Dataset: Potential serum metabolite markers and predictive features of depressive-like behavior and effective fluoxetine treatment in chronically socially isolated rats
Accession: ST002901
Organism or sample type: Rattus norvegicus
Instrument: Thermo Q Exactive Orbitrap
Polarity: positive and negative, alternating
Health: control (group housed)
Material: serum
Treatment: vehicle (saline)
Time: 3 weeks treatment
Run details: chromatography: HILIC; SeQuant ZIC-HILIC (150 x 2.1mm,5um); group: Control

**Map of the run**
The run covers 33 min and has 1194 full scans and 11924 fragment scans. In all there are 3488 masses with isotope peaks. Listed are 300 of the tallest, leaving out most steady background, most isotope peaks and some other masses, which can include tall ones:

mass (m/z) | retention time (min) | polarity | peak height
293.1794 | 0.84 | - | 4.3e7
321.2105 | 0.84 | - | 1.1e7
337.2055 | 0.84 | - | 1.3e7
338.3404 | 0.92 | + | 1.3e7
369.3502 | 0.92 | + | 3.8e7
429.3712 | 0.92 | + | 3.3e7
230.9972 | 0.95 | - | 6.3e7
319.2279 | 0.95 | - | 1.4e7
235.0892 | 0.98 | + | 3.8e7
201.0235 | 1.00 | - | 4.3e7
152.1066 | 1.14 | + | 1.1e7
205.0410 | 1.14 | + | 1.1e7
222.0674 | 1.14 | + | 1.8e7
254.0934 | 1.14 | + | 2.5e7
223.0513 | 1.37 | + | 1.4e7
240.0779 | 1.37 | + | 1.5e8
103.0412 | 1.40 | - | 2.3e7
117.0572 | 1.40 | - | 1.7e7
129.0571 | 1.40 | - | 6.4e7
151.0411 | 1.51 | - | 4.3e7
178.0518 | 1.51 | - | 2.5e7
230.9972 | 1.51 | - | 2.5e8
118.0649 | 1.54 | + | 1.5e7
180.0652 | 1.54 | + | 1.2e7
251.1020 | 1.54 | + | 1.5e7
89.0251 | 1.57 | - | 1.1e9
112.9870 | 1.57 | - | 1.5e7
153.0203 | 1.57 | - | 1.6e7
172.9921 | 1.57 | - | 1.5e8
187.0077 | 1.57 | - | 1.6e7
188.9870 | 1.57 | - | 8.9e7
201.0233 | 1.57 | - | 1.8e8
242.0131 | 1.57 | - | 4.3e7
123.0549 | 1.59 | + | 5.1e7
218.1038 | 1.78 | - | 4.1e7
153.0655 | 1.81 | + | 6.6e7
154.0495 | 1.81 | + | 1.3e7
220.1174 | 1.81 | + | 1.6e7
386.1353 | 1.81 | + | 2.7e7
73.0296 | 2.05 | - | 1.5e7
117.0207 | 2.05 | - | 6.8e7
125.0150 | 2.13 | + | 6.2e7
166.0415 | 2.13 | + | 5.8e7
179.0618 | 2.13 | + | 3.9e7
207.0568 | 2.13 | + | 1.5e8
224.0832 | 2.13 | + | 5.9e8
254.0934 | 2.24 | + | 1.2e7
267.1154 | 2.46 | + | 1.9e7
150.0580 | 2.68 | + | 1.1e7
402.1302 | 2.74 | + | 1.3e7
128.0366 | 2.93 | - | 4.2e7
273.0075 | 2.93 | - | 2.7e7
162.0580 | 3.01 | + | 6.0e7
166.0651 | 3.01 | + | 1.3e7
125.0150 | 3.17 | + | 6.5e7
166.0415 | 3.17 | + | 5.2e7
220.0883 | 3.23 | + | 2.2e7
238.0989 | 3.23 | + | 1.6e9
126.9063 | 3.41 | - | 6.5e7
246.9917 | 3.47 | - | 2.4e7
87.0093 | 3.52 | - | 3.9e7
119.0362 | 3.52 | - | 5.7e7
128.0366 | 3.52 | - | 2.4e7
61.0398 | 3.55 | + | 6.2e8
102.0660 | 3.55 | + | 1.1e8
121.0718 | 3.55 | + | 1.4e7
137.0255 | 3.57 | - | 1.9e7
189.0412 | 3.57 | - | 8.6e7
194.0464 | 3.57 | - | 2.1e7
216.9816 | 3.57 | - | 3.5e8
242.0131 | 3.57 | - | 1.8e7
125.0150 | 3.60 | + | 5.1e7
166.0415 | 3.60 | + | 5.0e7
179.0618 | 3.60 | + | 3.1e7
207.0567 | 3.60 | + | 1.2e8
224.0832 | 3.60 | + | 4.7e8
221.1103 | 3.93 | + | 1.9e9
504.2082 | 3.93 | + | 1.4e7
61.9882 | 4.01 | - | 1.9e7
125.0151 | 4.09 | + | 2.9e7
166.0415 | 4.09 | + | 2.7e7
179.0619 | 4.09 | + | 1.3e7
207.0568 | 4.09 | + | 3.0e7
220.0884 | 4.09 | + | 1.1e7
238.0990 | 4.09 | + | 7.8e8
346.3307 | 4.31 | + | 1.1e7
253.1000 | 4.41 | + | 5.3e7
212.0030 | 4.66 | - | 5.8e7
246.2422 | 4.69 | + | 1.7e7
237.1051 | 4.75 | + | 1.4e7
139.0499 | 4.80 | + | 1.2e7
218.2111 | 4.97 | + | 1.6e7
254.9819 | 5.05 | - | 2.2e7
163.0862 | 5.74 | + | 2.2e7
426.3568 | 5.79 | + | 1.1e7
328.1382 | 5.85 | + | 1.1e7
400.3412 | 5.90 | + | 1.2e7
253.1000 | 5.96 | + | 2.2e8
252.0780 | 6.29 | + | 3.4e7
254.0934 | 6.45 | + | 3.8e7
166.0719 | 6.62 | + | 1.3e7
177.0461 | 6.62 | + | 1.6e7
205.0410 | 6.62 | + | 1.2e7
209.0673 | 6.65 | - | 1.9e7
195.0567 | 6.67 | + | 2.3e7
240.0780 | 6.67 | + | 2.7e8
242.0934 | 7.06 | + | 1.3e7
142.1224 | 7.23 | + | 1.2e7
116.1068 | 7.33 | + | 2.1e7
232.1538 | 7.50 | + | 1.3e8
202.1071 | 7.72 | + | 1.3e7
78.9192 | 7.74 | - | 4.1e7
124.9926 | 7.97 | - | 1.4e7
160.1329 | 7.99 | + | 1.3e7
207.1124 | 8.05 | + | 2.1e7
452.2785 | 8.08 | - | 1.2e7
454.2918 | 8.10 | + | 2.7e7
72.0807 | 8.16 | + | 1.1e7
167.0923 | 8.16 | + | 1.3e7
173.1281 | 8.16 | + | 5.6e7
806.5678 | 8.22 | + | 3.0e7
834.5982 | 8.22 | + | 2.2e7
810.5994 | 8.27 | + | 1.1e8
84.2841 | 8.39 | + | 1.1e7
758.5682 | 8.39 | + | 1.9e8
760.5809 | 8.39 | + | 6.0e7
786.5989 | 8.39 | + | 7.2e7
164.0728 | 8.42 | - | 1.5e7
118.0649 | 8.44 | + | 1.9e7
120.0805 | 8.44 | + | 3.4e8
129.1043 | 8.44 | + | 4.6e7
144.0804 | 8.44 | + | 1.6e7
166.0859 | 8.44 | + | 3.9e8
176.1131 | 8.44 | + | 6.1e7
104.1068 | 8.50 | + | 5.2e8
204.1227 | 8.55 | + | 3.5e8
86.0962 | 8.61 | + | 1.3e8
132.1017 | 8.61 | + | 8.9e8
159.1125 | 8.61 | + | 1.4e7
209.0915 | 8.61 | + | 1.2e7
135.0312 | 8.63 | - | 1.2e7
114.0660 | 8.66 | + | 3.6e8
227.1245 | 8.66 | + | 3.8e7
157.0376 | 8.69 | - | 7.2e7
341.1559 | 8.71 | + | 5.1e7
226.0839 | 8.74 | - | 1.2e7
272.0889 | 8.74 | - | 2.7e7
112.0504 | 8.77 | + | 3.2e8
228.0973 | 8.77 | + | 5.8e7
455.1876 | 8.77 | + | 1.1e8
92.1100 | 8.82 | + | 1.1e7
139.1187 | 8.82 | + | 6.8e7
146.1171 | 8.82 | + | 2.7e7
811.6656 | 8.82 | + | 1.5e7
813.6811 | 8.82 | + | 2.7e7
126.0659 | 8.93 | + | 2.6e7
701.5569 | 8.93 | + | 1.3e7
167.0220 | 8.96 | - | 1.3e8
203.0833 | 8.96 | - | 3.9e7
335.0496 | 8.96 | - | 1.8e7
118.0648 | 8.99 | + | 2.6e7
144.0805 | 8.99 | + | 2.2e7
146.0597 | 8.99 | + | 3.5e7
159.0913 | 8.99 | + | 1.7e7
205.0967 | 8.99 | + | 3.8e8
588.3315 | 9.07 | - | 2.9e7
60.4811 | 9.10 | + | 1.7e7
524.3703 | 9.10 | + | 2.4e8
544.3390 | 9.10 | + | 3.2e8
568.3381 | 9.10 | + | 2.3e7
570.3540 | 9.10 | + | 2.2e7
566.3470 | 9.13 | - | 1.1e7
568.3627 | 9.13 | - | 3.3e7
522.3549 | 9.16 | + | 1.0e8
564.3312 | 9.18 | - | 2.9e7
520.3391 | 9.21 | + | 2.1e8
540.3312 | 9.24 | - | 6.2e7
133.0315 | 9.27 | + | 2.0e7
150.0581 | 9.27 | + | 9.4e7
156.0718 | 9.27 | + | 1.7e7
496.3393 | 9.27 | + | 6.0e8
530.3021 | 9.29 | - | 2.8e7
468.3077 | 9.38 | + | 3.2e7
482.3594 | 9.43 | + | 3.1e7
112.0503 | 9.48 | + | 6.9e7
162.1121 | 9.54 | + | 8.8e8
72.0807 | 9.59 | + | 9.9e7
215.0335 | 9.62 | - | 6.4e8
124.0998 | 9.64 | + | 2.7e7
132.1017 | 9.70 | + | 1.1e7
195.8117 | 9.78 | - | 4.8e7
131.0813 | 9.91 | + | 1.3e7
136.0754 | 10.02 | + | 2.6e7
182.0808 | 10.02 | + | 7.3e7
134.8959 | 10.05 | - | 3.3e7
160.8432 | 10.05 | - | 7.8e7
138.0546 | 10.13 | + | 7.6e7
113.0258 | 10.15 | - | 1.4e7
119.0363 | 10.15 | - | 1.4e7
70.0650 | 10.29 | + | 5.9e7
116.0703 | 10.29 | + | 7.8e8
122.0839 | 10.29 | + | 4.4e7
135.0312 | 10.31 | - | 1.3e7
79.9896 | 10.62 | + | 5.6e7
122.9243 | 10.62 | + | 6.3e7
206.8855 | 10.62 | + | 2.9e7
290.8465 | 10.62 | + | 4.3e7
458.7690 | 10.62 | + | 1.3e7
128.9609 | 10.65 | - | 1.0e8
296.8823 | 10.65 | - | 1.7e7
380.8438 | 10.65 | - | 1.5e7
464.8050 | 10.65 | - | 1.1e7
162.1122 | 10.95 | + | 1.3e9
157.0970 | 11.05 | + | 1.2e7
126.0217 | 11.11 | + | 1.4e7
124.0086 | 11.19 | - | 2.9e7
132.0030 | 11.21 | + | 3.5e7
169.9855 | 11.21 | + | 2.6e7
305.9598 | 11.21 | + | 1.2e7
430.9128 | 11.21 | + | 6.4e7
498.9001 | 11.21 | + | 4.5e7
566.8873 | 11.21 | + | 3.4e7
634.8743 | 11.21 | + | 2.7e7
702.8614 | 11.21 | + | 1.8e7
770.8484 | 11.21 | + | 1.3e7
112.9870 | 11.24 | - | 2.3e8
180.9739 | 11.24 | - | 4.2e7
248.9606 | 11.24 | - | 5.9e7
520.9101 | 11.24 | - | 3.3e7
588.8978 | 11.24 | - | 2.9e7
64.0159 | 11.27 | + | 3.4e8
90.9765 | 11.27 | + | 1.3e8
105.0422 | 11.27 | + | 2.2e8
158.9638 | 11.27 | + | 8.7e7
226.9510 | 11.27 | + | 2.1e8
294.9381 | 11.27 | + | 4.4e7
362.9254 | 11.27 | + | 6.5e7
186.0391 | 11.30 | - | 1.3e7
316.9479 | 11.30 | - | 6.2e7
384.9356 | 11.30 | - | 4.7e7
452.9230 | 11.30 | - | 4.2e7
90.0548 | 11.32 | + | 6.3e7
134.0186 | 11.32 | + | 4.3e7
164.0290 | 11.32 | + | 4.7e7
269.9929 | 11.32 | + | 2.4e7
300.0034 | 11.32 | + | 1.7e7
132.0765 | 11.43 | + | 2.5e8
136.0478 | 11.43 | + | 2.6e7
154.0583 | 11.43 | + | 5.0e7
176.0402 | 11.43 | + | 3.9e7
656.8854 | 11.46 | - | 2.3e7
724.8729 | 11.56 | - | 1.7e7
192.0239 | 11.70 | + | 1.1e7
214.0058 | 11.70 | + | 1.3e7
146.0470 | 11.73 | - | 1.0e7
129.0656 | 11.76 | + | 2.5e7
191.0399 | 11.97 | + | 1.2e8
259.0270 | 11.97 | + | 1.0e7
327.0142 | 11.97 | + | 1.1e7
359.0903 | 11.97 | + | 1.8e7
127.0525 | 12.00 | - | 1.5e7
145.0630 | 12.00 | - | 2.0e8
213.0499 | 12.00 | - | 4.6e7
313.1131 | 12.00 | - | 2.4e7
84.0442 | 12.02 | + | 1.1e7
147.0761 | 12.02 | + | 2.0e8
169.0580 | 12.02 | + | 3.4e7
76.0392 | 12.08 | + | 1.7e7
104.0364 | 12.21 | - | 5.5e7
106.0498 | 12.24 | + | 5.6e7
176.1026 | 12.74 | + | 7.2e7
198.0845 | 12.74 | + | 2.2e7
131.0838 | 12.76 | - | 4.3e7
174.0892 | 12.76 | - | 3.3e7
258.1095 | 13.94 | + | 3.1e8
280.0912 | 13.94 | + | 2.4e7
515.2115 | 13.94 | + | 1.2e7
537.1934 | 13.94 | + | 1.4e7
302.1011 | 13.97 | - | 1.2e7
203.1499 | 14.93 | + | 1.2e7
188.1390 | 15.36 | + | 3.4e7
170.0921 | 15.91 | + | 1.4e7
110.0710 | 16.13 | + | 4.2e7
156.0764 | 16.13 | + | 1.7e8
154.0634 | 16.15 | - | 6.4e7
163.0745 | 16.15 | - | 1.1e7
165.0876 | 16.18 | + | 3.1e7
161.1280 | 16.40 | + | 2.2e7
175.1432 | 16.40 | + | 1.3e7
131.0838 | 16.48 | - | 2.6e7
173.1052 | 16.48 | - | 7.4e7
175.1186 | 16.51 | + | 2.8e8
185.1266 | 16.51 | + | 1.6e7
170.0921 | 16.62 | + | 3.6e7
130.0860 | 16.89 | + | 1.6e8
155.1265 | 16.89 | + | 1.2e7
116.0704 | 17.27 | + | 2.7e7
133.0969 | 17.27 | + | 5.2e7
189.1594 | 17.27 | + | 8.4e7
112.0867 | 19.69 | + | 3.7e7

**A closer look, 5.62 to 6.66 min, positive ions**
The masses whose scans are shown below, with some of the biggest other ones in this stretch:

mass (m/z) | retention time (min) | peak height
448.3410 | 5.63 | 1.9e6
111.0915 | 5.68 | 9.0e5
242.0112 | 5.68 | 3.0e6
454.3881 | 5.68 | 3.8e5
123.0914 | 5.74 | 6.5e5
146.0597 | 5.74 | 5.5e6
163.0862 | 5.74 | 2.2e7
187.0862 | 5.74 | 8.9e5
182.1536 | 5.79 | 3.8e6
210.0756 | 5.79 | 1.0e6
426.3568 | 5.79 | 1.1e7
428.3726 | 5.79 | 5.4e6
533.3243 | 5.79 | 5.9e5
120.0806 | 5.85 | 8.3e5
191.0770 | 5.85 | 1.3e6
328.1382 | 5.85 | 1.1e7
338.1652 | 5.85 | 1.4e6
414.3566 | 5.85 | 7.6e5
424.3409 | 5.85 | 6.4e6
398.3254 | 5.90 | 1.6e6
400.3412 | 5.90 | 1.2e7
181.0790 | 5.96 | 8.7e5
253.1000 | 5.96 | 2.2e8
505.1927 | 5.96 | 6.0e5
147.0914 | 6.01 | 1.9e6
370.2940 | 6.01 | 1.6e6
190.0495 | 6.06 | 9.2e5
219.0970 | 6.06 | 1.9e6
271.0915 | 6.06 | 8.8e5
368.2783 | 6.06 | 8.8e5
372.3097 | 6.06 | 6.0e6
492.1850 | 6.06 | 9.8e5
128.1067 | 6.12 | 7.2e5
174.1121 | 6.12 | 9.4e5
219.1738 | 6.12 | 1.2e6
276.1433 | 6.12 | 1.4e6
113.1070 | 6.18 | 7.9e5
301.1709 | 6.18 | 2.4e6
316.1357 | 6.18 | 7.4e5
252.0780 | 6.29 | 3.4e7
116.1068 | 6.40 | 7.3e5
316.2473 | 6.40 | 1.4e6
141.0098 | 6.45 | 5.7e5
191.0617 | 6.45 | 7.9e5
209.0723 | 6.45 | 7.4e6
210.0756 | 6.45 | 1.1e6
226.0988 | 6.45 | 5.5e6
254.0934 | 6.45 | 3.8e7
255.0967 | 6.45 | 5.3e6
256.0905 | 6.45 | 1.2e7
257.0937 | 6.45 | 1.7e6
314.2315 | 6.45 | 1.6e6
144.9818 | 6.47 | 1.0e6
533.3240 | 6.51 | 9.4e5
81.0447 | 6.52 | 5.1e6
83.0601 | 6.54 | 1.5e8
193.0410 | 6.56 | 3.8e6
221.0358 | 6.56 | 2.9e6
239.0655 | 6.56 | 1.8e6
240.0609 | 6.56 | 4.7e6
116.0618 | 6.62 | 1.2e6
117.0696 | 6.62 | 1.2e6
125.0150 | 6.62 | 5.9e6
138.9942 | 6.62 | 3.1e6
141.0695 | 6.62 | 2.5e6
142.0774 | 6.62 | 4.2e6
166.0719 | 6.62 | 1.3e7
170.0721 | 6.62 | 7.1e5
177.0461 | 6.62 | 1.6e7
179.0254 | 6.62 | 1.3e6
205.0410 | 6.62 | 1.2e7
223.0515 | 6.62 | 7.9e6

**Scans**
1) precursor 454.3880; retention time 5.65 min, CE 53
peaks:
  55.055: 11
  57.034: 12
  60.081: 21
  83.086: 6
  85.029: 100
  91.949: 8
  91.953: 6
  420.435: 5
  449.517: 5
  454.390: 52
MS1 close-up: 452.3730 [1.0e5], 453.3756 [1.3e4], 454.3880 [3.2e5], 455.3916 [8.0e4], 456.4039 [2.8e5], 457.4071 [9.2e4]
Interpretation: Ion formula C27H52NO4+; adduct and structure open. Confidence 1.00. Likely class: Fatty Acyls.
Peak formulas, by exact mass: m/z 454.390 C27H52NO4+ precursor; m/z 85.029 C4H5O2+; m/z 83.086 C6H11+; m/z 60.081 C3H10N+; m/z 57.034 C3H5O+; m/z 55.055 C4H7+

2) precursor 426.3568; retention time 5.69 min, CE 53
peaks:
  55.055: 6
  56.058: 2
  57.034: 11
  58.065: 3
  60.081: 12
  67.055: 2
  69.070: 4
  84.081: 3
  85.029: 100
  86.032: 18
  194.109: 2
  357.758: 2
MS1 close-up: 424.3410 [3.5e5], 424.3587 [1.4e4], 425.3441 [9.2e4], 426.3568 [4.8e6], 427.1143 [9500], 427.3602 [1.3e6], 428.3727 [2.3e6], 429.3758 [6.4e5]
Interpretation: C25H47NO4, seen as [M+H]+: CAR 18:1. Class: acylcarnitine.
Peak formulas, by exact mass: m/z 85.029 C4H5O2+; m/z 69.070 C5H9+; m/z 67.055 C5H7+; m/z 60.081 C3H10N+; m/z 57.034 C3H5O+; m/z 55.055 C4H7+

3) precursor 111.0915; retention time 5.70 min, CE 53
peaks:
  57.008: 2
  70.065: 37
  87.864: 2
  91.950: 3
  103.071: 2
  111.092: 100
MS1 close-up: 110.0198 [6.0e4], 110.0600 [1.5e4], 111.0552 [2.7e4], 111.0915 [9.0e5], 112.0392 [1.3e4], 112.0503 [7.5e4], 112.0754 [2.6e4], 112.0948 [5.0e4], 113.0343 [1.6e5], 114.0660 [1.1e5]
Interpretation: Ion formula C6H11N2+; adduct and structure open. Confidence 0.99.
Peak formulas, by exact mass: m/z 111.092 C6H11N2+ precursor; m/z 70.065 C4H8N+

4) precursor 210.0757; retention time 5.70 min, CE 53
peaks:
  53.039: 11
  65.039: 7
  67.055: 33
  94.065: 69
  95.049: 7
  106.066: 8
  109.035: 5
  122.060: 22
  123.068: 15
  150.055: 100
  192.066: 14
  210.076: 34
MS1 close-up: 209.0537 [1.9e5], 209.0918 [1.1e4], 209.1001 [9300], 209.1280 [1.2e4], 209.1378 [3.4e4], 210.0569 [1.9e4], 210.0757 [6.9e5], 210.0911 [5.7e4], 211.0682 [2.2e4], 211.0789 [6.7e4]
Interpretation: Likely formula C10H11NO4 ([M+H]+, ion C10H12NO4+). Confidence 0.88. Likely class: Pyridines and derivatives.
Peak formulas, by exact mass: m/z 210.076 C10H12NO4+ precursor; m/z 192.066 C10H10NO3+; m/z 150.055 C8H8NO2+; m/z 123.068 C7H9NO+•; m/z 122.060 C7H8NO+; m/z 106.066 C7H8N+; m/z 95.049 C6H7O+; m/z 94.065 C6H8N+; m/z 67.055 C5H7+; m/z 65.039 C5H5+; m/z 53.039 C4H5+
Ranked candidates for C10H11NO4 [M+H]+: (4-formyl-5-hydroxy-6-methyl-3-pyridinyl)methyl acetate, CC(=O)OCc1cnc(C)c(O)c1C=O (in silico) (17%); 3-(4-formyl-5-hydroxy-6-methyl-3-pyridinyl)propanoic acid, Cc1ncc(CCC(=O)O)c(C=O)c1O (5%); something else (78%)

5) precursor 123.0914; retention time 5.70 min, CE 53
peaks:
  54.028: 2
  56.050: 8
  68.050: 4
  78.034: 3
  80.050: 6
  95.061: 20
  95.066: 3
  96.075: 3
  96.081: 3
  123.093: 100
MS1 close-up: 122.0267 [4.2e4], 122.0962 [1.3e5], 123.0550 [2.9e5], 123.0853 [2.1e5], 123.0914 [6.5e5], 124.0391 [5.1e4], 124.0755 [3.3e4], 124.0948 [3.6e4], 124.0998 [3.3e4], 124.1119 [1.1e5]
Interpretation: Likely formula C7H10N2 ([M+H]+, ion C7H11N2+). Confidence 0.95.
Peak formulas, by exact mass: m/z 123.093 C7H11N2+ precursor; m/z 96.081 C6H10N+; m/z 95.061 C5H7N2+; m/z 80.050 C5H6N+; m/z 78.034 C5H4N+; m/z 68.050 C4H6N+; m/z 56.050 C3H6N+

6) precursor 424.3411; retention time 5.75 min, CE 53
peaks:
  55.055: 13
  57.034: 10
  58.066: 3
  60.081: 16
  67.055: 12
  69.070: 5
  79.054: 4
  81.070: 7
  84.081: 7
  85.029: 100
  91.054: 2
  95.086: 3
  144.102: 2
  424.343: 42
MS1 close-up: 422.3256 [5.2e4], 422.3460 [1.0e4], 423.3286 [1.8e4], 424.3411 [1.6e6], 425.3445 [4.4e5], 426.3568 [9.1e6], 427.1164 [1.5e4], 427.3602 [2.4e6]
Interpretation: Ion formula C25H46NO4+; adduct and structure open. Confidence 1.00. Likely class: Fatty Acyls.
Peak formulas, by exact mass: m/z 424.343 C25H46NO4+ precursor; m/z 85.029 C4H5O2+; m/z 84.081 C5H10N+; m/z 81.070 C6H9+; m/z 69.070 C5H9+; m/z 67.055 C5H7+; m/z 60.081 C3H10N+; m/z 57.034 C3H5O+; m/z 55.055 C4H7+

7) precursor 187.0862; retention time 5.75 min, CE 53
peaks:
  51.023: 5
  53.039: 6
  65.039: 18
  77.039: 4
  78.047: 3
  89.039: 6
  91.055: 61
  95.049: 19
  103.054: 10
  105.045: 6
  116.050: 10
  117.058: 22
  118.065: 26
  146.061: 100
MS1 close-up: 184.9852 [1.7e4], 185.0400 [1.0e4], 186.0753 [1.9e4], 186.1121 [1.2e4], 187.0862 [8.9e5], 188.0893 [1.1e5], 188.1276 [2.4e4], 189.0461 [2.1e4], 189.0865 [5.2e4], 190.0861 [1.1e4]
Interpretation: Ion formula C11H11N2O+; adduct and structure open. Confidence 0.99.
Peak formulas, by exact mass: m/z 146.061 C9H8NO+; m/z 118.065 C8H8N+; m/z 117.058 C8H7N+•; m/z 116.050 C8H6N+; m/z 105.045 C6H5N2+; m/z 103.054 C8H7+; m/z 95.049 C6H7O+; m/z 91.055 C7H7+; m/z 89.039 C7H5+; m/z 77.039 C6H5+; m/z 65.039 C5H5+; m/z 53.039 C4H5+; m/z 51.023 C4H3+

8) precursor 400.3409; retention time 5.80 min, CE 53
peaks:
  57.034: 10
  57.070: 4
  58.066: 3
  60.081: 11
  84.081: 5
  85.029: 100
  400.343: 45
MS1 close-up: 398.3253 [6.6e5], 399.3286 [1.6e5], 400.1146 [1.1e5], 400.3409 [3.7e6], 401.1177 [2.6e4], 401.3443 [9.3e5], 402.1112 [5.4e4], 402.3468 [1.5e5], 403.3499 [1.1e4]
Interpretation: Ion formula C23H46NO4+; adduct and structure open. Confidence 1.00.
Peak formulas, by exact mass: m/z 400.343 C23H46NO4+ precursor; m/z 85.029 C4H5O2+; m/z 84.081 C5H10N+; m/z 60.081 C3H10N+; m/z 57.070 C4H9+; m/z 57.034 C3H5O+

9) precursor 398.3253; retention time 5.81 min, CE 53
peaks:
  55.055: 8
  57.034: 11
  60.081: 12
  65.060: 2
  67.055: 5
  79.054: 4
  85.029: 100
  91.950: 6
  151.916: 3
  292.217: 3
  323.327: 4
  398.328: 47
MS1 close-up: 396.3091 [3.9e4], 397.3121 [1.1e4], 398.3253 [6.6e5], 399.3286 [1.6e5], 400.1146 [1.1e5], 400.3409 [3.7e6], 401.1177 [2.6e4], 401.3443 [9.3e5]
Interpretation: Ion formula C23H44NO4+; adduct and structure open. Confidence 1.00. Likely class: Fatty Acyls.
Peak formulas, by exact mass: m/z 398.328 C23H44NO4+ precursor; m/z 85.029 C4H5O2+; m/z 79.054 C6H7+; m/z 67.055 C5H7+; m/z 60.081 C3H10N+; m/z 57.034 C3H5O+; m/z 55.055 C4H7+

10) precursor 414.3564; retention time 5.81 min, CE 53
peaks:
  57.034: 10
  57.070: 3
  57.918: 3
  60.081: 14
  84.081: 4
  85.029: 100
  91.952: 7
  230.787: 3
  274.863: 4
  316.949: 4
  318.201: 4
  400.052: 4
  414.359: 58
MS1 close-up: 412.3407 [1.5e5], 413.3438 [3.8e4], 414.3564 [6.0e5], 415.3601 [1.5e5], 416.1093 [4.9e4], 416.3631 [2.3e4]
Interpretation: Ion formula C24H48NO4+; adduct and structure open. Confidence 1.00.
Peak formulas, by exact mass: m/z 414.359 C24H48NO4+ precursor; m/z 85.029 C4H5O2+; m/z 60.081 C3H10N+; m/z 57.034 C3H5O+

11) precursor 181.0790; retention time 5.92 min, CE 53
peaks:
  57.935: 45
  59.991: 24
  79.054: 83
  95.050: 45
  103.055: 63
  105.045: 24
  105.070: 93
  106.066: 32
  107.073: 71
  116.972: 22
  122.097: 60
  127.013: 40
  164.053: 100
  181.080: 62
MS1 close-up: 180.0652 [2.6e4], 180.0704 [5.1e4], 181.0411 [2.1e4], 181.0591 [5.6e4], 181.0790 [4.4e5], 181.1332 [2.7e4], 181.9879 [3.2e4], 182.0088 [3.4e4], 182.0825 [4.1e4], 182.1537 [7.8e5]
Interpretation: Likely formula C9H12N2S ([M+H]+, ion C9H13N2S+). Confidence 0.97. Likely class: Benzene and substituted derivatives.
Peak formulas, by exact mass: m/z 181.080 C9H13N2S+ precursor; m/z 164.053 C9H10NS+; m/z 122.097 C8H12N+; m/z 107.073 C7H9N+•; m/z 106.066 C7H8N+; m/z 105.070 C8H9+; m/z 105.045 C6H5N2+; m/z 103.055 C8H7+; m/z 79.054 C6H7+; m/z 59.991 CH2NS+
Ranked candidates for C9H12N2S [M+H]+: (2,6-dimethylphenyl)thiourea, Cc1cccc(C)c1NC(N)=S (18%); something else (82%)

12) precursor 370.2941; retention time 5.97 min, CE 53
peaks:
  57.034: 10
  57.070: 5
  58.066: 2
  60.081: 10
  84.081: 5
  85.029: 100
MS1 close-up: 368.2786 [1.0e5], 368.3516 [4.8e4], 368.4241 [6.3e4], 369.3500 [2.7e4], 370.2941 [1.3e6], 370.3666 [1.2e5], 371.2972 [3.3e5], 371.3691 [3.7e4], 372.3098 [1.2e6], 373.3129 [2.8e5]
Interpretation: Ion formula C21H40NO4+; adduct and structure open. Confidence 1.00. Likely class: Fatty Acyls.
Peak formulas, by exact mass: m/z 85.029 C4H5O2+; m/z 84.081 C5H10N+; m/z 60.081 C3H10N+; m/z 57.070 C4H9+; m/z 57.034 C3H5O+

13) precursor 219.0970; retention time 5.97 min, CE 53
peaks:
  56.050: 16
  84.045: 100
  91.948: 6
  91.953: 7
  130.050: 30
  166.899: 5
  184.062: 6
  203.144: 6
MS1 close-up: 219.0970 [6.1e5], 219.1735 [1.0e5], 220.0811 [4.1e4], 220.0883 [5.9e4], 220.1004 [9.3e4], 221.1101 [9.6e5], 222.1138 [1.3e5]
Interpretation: Likely formula C8H14N2O5 ([M+H]+, ion C8H15N2O5+). Confidence 0.99.
Peak formulas, by exact mass: m/z 184.062 C8H10NO4+; m/z 130.050 C5H8NO3+; m/z 84.045 C4H6NO+; m/z 56.050 C3H6N+

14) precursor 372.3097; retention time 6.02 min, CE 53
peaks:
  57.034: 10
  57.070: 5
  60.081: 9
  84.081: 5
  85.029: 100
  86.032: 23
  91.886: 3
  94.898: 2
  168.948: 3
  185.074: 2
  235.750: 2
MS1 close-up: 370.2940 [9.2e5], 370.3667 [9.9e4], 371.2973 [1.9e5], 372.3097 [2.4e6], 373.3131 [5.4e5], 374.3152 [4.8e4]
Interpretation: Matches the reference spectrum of CAR 14:0: C21H41NO4, ion [M+H]+. Branching and the place of the chain on the backbone are not determined.
Peak formulas, by exact mass: m/z 85.029 C4H5O2+; m/z 60.081 C3H10N+; m/z 57.070 C4H9+; m/z 57.034 C3H5O+

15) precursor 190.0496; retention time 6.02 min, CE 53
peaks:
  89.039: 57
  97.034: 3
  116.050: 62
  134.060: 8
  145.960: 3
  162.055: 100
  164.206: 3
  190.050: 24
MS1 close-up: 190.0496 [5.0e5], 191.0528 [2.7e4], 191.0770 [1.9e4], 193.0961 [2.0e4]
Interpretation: Likely Kynurenic acid, O=C(O)c1cc(=O)c2ccccc2[nH]1 (C10H7NO3, [M+H]+). Confidence 0.81.
Peak formulas, by exact mass: m/z 190.050 C10H8NO3+ precursor; m/z 162.055 C9H8NO2+; m/z 134.060 C8H8NO+; m/z 116.050 C8H6N+; m/z 89.039 C7H5+
Ranked candidates for C10H7NO3 [M+H]+: Kynurenic acid, O=C(O)c1cc(=O)c2ccccc2[nH]1 (81%); 8-hydroxy-2-quinolinecarboxylic acid, O=C(O)c1ccc2cccc(O)c2n1 (3%); something else (16%)

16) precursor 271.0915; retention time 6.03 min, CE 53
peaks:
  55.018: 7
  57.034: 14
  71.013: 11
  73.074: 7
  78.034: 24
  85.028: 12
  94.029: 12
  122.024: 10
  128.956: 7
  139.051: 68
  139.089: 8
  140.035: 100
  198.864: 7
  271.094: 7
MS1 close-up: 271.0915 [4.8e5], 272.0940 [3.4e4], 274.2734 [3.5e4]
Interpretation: Likely formula C11H14N2O6 ([M+H]+, ion C11H15N2O6+). Confidence 0.82.
Peak formulas, by exact mass: m/z 271.094 C11H15N2O6+ precursor; m/z 140.035 C6H6NO3+; m/z 139.051 C6H7N2O2+; m/z 122.024 C6H4NO2+; m/z 94.029 C5H4NO+; m/z 85.028 C4H5O2+; m/z 78.034 C5H4N+; m/z 71.013 C3H3O2+; m/z 57.034 C3H5O+; m/z 55.018 C3H3O+
Ranked candidates for C11H14N2O6 [M+H]+: 1 Beta-ribofuranosylpyridin-4-one 3-carboxamide, NC(=O)c1cn(C2OC(CO)C(O)C2O)ccc1=O (13%); NC(=O)c1cccn(C2OC(CO)C(O)C2O)c1=O (6%); something else (81%)

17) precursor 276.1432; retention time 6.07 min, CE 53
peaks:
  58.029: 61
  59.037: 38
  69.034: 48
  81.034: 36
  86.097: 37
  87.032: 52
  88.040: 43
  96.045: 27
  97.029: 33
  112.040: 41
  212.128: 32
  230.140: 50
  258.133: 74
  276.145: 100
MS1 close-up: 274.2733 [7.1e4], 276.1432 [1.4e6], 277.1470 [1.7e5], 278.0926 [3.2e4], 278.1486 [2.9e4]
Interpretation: Ion formula C12H22NO6+; adduct and structure open. Confidence 0.99. Likely class: Carboxylic acids and derivatives.
Peak formulas, by exact mass: m/z 276.145 C12H22NO6+ precursor; m/z 212.128 C11H18NO3+; m/z 112.040 C5H6NO2+; m/z 97.029 C5H5O2+; m/z 96.045 C5H6NO+; m/z 88.040 C3H6NO2+; m/z 86.097 C5H12N+; m/z 81.034 C5H5O+; m/z 69.034 C4H5O+; m/z 58.029 C2H4NO+
Ranked candidates for C12H23NO7 [M+H-H2O]+: CC(C)CC(NC(C=O)C(O)C(O)C(O)CO)C(=O)O (7%); CCC(C)C(NC(C=O)C(O)C(O)C(O)CO)C(=O)O (in silico) (5%); something else (88%)

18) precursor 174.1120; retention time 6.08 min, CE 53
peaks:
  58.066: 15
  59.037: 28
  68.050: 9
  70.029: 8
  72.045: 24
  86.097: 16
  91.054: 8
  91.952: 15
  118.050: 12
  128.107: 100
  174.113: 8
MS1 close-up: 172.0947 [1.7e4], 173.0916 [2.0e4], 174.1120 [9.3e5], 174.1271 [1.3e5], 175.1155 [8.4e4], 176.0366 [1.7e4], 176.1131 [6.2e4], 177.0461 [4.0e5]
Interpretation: Likely formula C8H15NO3 ([M+H]+, ion C8H16NO3+). Confidence 0.99. Likely class: Carboxylic acids and derivatives.
Peak formulas, by exact mass: m/z 174.113 C8H16NO3+ precursor; m/z 128.107 C7H14NO+; m/z 118.050 C4H8NO3+; m/z 91.054 C7H7+; m/z 86.097 C5H12N+; m/z 72.045 C3H6NO+; m/z 70.029 C3H4NO+; m/z 68.050 C4H6N+; m/z 58.066 C3H8N+
Ranked candidates for C8H15NO3 [M+H]+: N-acetyl-l-leucine, CC(=O)NC(CC(C)C)C(=O)O (38%); N-Acetyl-allo-isoleucine, CCC(C)C(NC(C)=O)C(=O)O (4%); 3-methyl-2-(2-oxopropylamino)butanoic acid, CC(=O)CNC(C(=O)O)C(C)C (3%); something else (55%)

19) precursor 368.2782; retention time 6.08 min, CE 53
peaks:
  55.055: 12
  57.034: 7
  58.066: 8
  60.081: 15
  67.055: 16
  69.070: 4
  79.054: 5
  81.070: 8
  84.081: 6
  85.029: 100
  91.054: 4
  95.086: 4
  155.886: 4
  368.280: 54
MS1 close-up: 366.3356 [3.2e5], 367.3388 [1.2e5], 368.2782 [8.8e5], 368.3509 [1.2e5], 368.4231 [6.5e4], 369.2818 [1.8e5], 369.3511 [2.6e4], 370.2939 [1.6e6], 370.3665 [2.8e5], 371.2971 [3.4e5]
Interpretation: Ion formula C21H38NO4+; adduct and structure open. Confidence 1.00.
Peak formulas, by exact mass: m/z 368.280 C21H38NO4+ precursor; m/z 85.029 C4H5O2+; m/z 84.081 C5H10N+; m/z 81.070 C6H9+; m/z 79.054 C6H7+; m/z 69.070 C5H9+; m/z 67.055 C5H7+; m/z 60.081 C3H10N+; m/z 58.066 C3H8N+; m/z 57.034 C3H5O+; m/z 55.055 C4H7+

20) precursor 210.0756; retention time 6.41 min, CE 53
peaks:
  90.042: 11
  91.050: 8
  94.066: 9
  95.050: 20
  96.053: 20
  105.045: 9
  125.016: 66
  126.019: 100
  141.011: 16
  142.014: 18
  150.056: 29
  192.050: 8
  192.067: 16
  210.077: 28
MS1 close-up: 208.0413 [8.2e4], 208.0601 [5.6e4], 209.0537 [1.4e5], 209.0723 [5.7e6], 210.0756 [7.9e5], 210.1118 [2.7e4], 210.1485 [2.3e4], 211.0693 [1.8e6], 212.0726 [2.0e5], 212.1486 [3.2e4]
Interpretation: Ion formula C12H14ClO+; adduct and structure open. What was isolated is the M+1 isotope of that ion.

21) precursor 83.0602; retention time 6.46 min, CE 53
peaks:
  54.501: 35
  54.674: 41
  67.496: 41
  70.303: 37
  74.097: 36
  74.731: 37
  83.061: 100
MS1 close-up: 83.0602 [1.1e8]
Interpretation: Ion formula C4H7N2+; adduct and structure open. A better scan would help confirm this. Some main peaks are unassigned, so the spectrum may be mixed.

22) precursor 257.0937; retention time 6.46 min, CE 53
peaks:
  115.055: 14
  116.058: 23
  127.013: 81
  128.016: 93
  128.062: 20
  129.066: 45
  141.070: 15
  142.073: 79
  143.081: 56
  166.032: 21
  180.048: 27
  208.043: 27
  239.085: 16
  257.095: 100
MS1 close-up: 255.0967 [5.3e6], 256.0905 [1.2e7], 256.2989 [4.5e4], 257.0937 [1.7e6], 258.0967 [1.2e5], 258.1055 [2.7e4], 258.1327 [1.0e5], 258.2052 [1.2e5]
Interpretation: Losses from the precursor: H2O to 239.085, C3H9NO2 to 166.032. No confident formula. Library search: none.

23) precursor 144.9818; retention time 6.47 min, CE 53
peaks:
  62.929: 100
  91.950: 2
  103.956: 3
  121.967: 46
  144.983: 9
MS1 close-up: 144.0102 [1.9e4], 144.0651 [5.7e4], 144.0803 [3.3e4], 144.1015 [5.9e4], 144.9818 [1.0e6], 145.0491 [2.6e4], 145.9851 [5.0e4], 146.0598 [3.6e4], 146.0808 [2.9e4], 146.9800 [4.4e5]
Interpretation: Likely inorganic or metal-containing ion. Confidence 0.80.

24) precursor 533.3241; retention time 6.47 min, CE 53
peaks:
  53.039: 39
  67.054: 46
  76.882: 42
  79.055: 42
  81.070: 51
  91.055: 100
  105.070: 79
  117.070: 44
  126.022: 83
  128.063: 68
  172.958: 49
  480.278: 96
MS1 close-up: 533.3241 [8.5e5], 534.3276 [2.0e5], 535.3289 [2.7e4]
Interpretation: Likely formula C26H45NO7S ([M+NH4]+, ion C26H49N2O7S+). Confidence 0.70. Likely class: Steroids and steroid derivatives.
Peak formulas, by exact mass: m/z 480.278 C26H42NO5S+; m/z 128.063 C10H8+•; m/z 126.022 C2H8NO3S+; m/z 117.070 C9H9+; m/z 105.070 C8H9+; m/z 91.055 C7H7+; m/z 81.070 C6H9+; m/z 79.055 C6H7+; m/z 67.054 C5H7+; m/z 53.039 C4H5+
Ranked candidates for C26H45NO7S [M+NH4]+: taurohyocholic acid, CC(CCC(=O)NCCS(=O)(=O)O)C1CCC2C3C(O)C(O)C4CC(O)CCC4(C)C3CCC12C (7%); Taurocholic acid, CC(CCC(=O)NCCS(=O)(=O)O)C1CCC2C3C(O)CC4CC(O)CCC4(C)C3CC(O)C12C (5%); something else (88%)

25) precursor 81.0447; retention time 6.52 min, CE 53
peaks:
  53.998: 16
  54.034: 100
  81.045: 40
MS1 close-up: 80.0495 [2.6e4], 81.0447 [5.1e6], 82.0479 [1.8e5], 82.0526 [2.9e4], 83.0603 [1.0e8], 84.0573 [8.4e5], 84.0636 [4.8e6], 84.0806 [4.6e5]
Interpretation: Likely formula C4H4N2 ([M+H]+, ion C4H5N2+). Confidence 0.88.
Peak formulas, by exact mass: m/z 81.045 C4H5N2+ precursor; m/z 54.034 C3H4N+
Ranked candidates for C4H4N2 [M+H]+: Pyrimidine, c1cncnc1 (29%); Pyridazine, c1ccnnc1 (7%); Pyrazine, c1cnccn1 (7%); something else (57%)

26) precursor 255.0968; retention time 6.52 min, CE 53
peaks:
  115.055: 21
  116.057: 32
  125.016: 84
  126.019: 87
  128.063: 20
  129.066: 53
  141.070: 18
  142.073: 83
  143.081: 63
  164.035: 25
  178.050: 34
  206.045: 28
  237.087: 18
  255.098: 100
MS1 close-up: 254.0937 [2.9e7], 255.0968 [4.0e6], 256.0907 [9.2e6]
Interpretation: Ion formula C13H17ClNO2+; adduct and structure open. What was isolated is the M+1 isotope of that ion.

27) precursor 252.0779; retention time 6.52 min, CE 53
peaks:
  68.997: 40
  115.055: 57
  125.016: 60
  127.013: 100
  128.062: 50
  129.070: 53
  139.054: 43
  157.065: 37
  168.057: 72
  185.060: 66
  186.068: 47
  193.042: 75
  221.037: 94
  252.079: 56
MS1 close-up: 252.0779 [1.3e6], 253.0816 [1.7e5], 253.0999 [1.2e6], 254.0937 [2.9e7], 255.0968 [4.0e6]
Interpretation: Likely formula C13H14ClNO2 ([M+H]+, ion C13H15ClNO2+). Confidence 0.94.
Peak formulas, by exact mass: m/z 252.079 C13H15ClNO2+ precursor; m/z 221.037 C12H10ClO2+; m/z 193.042 C11H10ClO+; m/z 186.068 C9H13ClNO+; m/z 185.060 C9H12ClNO+•; m/z 168.057 C9H11ClN+; m/z 157.065 C11H9O+; m/z 139.054 C11H7+; m/z 129.070 C10H9+; m/z 128.062 C10H8+•; m/z 125.016 C7H6Cl+; m/z 115.055 C9H7+; m/z 68.997 C3HO2+

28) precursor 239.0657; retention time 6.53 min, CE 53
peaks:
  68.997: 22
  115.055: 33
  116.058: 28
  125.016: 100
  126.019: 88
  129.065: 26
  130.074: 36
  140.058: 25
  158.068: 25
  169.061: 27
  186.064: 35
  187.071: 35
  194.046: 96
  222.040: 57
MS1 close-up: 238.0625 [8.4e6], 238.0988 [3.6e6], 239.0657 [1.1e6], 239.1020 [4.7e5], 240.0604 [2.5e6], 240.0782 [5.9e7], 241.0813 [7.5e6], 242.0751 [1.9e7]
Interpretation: Ion formula C12H13ClNO2+; adduct and structure open. What was isolated is the M+1 isotope of that ion.

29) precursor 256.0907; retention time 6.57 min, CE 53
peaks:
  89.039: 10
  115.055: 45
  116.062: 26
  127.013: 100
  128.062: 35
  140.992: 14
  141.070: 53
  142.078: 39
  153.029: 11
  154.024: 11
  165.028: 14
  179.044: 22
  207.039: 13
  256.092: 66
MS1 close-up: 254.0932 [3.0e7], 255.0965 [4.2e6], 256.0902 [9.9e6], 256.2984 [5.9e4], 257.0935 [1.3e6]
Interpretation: Ion formula C13H17ClNO2+; adduct and structure open. What was isolated is the M+2 isotope of that ion. Confidence 0.95.

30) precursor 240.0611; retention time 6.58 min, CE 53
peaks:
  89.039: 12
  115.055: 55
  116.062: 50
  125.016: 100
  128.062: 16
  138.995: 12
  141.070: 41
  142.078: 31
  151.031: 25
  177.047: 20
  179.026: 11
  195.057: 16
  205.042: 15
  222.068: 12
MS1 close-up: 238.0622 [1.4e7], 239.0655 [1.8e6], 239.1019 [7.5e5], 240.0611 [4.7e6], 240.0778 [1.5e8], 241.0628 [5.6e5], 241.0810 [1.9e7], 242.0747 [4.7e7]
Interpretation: No confident formula. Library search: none. The spectrum may be mixed.

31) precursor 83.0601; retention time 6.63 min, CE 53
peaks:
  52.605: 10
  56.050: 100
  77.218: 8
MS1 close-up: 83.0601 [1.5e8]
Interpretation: Likely formula C4H6N2 ([M+H]+, ion C4H7N2+). Confidence 0.90. Likely class: Azoles. A better scan would help confirm this.
Peak formulas, by exact mass: m/z 56.050 C3H6N+
Ranked candidates for C4H6N2 [M+H]+: Fomepizole, Cc1cn[nH]c1 (47%); 4-methylimidazole, Cc1cnc[nH]1 (5%); N-methylpyrazole, Cn1cccn1 (3%); something else (45%)

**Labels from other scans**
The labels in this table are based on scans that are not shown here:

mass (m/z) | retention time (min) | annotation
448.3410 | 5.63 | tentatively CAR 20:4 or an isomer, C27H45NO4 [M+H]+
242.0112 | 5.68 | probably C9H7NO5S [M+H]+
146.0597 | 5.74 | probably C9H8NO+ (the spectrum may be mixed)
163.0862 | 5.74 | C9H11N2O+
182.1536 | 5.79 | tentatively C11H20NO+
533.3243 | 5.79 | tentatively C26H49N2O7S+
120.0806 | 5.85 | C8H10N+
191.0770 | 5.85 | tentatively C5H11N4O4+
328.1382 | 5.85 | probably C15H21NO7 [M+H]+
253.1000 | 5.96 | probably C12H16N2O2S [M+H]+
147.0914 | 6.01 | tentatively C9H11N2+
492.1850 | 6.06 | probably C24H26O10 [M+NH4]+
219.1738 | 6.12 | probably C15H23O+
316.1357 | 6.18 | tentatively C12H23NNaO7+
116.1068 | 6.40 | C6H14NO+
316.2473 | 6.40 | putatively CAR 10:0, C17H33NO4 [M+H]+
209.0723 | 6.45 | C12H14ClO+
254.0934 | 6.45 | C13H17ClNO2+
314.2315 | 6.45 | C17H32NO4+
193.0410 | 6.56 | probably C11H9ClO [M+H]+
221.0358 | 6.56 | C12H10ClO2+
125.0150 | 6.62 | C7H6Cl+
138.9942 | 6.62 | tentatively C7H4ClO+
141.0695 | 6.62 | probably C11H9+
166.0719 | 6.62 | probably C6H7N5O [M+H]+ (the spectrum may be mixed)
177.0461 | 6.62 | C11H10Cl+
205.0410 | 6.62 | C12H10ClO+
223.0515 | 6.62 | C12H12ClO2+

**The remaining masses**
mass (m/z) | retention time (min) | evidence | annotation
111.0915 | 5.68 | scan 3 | C6H11N2+
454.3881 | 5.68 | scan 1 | C27H52NO4+
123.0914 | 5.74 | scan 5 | probably C7H10N2 [M+H]+
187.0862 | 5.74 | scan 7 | C11H11N2O+
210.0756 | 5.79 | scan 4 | probably C10H11NO4 [M+H]+
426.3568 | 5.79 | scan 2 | putatively CAR 18:1, C25H47NO4 [M+H]+
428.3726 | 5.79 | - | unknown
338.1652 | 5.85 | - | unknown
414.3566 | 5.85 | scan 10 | C24H48NO4+
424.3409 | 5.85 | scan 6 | C25H46NO4+
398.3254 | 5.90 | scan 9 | C23H44NO4+
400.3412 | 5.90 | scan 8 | C23H46NO4+
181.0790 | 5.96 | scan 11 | probably C9H12N2S [M+H]+
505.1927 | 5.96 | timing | probably [2M+H]+ of the molecule that gives 253.1000 (C12H16N2O2S)
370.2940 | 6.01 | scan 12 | C21H40NO4+
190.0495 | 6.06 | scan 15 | likely Kynurenic acid, C10H7NO3 [M+H]+
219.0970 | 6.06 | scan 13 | probably C8H14N2O5 [M+H]+
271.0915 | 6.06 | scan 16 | probably C11H14N2O6 [M+H]+
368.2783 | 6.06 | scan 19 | C21H38NO4+
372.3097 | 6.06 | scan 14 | putatively CAR 14:0, C21H41NO4 [M+H]+
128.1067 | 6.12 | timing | probably an in-source fragment of the molecule that gives 174.1121 (C8H15NO3)
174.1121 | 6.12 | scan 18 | probably C8H15NO3 [M+H]+
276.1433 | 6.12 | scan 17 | C12H22NO6+
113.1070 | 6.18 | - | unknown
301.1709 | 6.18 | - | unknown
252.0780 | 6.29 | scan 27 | probably C13H14ClNO2 [M+H]+
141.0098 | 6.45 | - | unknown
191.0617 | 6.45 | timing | probably [M+H-H2O]+ of the molecule that gives 209.0723 (C12H13ClO)
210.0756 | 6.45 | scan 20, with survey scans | probably an isotope peak of 209.0723
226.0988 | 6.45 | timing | probably [M+NH4]+ of the molecule that gives 209.0723 (C12H13ClO)
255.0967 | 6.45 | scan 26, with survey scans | probably an isotope peak of 254.0934
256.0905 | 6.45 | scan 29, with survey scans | probably an isotope peak of 254.0934
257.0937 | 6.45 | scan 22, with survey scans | probably an isotope peak of 254.0934
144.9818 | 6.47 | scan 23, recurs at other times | probably an inorganic or metal-containing ion (perhaps background, or a peak's tail)
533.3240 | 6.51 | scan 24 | probably C26H45NO7S [M+NH4]+
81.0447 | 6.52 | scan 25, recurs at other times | probably C4H4N2 [M+H]+ (perhaps background, or a peak's tail)
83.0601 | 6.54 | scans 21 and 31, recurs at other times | probably C4H6N2 [M+H]+ (perhaps background, or a peak's tail)
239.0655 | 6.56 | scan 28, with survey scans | probably an isotope peak of 238.0623
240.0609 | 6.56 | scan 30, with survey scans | probably an isotope peak of 238.0623
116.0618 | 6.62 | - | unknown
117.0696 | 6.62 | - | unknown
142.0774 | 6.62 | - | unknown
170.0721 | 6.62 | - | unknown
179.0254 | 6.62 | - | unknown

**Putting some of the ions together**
- At 5.96 min, 2 masses probably come from one molecule, C12H16N2O2S: 253.1000 [M+H]+ and 505.1927 [2M+H]+.
- At 6.12 min, 2 masses probably come from one molecule, C8H15NO3: 174.1121 [M+H]+ and 128.1067 fragment.
- At 6.45 min, 3 masses probably come from one molecule, C12H13ClO: 209.0723 [M+H]+, 226.0988 [M+NH4]+ and 191.0617 [M+H-H2O]+.